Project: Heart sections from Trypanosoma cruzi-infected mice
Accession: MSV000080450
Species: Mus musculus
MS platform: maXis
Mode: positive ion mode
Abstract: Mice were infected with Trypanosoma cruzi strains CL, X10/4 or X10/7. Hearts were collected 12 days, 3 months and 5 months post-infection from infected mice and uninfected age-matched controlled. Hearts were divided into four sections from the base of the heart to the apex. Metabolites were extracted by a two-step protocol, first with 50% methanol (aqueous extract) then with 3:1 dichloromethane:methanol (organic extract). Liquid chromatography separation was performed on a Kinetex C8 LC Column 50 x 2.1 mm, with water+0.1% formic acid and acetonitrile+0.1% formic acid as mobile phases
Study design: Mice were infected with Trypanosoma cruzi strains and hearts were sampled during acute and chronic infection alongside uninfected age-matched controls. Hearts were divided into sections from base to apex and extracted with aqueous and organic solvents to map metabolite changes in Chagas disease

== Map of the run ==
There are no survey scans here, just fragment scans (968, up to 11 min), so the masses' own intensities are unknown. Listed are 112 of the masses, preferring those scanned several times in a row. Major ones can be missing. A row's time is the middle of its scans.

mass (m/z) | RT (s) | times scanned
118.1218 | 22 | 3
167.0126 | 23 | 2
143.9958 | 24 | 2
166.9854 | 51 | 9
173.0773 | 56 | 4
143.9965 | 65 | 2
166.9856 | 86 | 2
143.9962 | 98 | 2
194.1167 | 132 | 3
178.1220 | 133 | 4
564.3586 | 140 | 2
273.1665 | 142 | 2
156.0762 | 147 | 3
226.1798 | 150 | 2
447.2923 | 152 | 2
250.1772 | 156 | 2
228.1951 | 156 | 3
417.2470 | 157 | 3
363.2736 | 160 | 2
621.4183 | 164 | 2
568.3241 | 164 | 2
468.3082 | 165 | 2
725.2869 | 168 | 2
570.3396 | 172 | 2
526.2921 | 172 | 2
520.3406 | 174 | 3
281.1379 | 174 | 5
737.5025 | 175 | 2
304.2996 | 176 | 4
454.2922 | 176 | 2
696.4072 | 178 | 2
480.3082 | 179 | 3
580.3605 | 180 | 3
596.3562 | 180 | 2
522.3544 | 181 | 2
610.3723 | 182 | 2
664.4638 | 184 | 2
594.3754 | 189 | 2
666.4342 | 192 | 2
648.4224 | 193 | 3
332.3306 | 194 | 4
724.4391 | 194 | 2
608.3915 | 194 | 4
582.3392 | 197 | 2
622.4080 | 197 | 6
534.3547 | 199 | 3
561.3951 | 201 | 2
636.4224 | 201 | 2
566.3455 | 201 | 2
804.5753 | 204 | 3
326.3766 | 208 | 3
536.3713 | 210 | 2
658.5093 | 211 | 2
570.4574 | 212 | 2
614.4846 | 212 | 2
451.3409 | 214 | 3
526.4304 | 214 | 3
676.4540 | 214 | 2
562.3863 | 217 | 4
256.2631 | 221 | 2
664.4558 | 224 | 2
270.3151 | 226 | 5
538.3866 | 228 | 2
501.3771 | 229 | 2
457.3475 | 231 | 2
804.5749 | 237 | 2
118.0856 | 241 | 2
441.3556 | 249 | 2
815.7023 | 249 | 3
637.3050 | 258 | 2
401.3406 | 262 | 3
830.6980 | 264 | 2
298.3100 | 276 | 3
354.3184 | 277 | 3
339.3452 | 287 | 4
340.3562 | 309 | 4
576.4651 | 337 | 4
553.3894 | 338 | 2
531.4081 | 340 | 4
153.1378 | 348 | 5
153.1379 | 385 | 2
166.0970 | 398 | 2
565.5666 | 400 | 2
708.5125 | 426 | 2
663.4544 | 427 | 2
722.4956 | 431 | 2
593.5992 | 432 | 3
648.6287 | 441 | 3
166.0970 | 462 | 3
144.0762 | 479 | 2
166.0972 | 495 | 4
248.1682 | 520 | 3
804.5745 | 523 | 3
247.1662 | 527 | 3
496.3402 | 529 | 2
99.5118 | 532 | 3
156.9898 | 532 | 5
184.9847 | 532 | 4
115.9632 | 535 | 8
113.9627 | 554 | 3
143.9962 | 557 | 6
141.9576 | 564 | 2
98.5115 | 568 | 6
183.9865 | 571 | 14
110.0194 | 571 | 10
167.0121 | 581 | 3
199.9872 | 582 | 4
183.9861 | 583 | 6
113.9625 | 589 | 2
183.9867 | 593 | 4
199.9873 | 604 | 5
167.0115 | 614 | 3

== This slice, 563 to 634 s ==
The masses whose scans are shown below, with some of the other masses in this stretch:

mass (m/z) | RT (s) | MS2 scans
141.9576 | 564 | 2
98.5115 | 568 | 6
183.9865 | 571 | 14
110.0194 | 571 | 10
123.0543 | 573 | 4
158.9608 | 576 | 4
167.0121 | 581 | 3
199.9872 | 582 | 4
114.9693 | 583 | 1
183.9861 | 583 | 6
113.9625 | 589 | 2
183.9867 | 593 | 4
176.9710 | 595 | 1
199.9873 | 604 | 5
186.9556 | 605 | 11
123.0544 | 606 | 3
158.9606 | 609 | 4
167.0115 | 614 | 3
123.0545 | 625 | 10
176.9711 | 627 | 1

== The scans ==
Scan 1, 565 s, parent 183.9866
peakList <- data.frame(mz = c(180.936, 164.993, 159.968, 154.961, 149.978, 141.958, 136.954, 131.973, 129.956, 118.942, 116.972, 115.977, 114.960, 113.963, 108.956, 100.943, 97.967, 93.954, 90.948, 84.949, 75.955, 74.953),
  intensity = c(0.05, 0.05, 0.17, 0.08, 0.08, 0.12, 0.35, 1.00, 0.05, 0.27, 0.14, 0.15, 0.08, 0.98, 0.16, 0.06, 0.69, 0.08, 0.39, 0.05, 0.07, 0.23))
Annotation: Likely inorganic or metal-containing ion. Confidence 0.80.

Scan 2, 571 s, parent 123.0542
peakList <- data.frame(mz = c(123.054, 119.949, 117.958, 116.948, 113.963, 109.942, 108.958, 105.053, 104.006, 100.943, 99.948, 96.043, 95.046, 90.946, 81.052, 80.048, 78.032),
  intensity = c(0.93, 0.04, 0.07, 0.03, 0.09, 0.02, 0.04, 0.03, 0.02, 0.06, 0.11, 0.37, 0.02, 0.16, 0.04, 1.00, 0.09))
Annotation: [M+H]+ of C6H6N2O, probably Nicotinamide, NC(=O)c1cccnc1. Confidence 0.82. Likely class: Pyridines and derivatives. A better scan would help confirm this.
Candidates for C6H6N2O [M+H]+, with the chance of each: Nicotinamide, NC(=O)c1cccnc1 0.82 | not listed 0.18
Fragment ions: 123.054: C6H7N2O+ precursor | 96.043: C5H6NO+ | 80.048: C5H6N+ | 78.032: C5H4N+

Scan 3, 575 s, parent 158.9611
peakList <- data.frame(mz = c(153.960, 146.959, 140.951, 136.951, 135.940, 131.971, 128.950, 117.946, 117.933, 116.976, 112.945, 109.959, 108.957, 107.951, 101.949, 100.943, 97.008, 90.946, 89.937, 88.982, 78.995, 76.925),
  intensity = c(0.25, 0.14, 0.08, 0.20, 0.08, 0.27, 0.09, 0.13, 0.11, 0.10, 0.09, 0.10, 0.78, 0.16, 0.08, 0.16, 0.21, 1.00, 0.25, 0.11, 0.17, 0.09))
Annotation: Likely inorganic or metal-containing ion. Confidence 0.80.

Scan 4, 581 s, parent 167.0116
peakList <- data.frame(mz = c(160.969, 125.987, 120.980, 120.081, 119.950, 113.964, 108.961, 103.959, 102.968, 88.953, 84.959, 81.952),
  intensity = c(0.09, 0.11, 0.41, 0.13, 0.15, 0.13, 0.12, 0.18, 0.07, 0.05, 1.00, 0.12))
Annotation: Likely calcium adduct ion: CaC5H7N2O2+. A better scan would help confirm this. Confidence 0.81.

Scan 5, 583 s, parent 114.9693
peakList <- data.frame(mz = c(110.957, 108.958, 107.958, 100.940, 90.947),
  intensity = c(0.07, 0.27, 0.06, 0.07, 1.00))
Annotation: Likely inorganic or metal-containing ion. A better scan would help confirm this. Confidence 0.75.

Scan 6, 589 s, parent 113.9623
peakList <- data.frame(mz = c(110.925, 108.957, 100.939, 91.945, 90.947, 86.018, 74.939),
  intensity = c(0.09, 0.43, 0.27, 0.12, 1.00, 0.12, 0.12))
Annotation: Likely iron adduct ion: FeC2H4NO+. A better scan would help confirm this. Confidence 0.90.

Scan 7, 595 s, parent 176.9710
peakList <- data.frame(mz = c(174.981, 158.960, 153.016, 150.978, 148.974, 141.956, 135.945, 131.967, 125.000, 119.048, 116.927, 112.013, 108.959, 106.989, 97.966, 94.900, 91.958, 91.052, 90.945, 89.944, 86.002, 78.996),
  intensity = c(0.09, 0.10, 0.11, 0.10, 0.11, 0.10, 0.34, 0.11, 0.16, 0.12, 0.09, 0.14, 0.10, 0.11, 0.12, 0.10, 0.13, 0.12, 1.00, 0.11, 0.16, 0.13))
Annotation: Best ion formula, uncertain: CH7O6P2+. Some main peaks are unassigned, so the spectrum may be mixed.

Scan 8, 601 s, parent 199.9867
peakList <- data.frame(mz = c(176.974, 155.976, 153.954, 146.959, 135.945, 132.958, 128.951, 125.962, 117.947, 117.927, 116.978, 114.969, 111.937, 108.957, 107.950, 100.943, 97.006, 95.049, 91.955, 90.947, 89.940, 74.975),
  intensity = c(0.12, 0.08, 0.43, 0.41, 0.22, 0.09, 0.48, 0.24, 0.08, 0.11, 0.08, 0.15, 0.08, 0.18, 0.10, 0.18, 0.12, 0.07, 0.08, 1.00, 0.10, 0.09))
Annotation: Likely inorganic or metal-containing ion. A better scan would help confirm this. Confidence 0.78.

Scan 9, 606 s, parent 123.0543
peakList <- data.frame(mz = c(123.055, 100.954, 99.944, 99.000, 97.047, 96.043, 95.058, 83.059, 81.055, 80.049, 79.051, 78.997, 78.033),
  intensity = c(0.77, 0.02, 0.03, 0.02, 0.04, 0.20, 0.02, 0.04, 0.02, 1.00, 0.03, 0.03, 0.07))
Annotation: [M+H]+ of C6H6N2O; probably Nicotinamide, NC(=O)c1cccnc1 or a near isomer. Confidence 0.78. Likely class: Pyridines and derivatives.
Candidates for C6H6N2O [M+H]+, with the chance of each: Nicotinamide, NC(=O)c1cccnc1 0.46 | not listed 0.54
Fragment ions: 123.055: C6H7N2O+ precursor | 96.043: C5H6NO+ | 80.049: C5H6N+ | 78.033: C5H4N+

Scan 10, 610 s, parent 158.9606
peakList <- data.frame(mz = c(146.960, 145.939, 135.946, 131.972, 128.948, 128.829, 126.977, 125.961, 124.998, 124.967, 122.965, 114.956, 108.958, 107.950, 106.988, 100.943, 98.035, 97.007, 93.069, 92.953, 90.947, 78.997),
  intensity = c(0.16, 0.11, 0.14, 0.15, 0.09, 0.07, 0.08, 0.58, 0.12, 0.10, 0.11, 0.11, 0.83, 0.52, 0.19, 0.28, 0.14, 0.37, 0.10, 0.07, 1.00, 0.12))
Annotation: Likely inorganic or metal-containing ion. Confidence 0.80.

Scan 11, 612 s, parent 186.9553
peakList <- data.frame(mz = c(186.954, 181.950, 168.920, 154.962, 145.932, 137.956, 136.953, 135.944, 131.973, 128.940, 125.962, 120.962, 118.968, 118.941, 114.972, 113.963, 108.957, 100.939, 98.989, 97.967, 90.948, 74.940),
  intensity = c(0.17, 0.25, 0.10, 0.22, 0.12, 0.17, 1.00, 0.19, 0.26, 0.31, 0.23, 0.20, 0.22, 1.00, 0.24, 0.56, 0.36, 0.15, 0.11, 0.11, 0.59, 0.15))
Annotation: Likely inorganic or metal-containing ion. A better scan would help confirm this. Confidence 0.78.

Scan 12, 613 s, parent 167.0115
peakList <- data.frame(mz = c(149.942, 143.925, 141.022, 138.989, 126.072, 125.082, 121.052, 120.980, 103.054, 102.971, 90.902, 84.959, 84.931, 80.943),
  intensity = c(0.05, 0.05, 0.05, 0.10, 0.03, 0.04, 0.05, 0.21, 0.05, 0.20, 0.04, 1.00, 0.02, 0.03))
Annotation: Likely inorganic or metal-containing ion. Confidence 0.80.

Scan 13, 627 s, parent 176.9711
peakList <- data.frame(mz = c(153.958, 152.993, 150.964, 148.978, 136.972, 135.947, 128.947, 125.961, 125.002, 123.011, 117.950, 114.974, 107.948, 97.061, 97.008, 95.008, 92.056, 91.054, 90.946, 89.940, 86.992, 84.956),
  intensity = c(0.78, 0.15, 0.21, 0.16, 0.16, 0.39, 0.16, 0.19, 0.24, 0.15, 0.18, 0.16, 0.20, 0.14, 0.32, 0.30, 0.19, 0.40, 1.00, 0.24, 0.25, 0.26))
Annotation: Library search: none. No formula scored well.

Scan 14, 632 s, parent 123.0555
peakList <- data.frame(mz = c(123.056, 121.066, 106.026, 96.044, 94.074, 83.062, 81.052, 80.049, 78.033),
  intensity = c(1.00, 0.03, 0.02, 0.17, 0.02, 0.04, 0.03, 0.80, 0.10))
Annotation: [M+H]+ of C6H6N2O, probably Nicotinamide, NC(=O)c1cccnc1. Confidence 0.90. Likely class: Pyridines and derivatives.
Candidates for C6H6N2O [M+H]+, with the chance of each: Nicotinamide, NC(=O)c1cccnc1 0.90 | not listed 0.10
Fragment ions: 123.056: C6H7N2O+ precursor | 96.044: C5H6NO+ | 80.049: C5H6N+ | 78.033: C5H4N+

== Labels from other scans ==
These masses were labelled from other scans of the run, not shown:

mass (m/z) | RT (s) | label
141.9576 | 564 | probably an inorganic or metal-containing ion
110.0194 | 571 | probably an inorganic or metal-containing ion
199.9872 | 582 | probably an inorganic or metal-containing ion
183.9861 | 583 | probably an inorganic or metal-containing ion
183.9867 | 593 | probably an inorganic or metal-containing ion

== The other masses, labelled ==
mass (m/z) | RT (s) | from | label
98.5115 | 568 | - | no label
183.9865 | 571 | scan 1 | probably an inorganic or metal-containing ion
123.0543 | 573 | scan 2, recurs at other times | likely Nicotinamide, C6H6N2O [M+H]+ (perhaps background, or a peak's tail)
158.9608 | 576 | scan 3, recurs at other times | probably an inorganic or metal-containing ion (perhaps background, or a peak's tail)
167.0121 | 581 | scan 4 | probably a calcium adduct ion
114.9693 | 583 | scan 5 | probably an inorganic or metal-containing ion
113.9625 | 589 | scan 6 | probably an iron adduct ion
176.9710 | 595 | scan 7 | tentatively CH7O6P2+ (the spectrum may be mixed)
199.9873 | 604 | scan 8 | probably an inorganic or metal-containing ion
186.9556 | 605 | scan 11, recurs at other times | probably an inorganic or metal-containing ion (perhaps background, or a peak's tail)
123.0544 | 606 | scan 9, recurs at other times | likely Nicotinamide or an isomer, C6H6N2O [M+H]+ (perhaps background, or a peak's tail)
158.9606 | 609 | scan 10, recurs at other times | probably an inorganic or metal-containing ion (perhaps background, or a peak's tail)
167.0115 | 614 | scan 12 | probably an inorganic or metal-containing ion
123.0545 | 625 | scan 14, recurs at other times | likely Nicotinamide, C6H6N2O [M+H]+ (perhaps background, or a peak's tail)
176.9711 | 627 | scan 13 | no label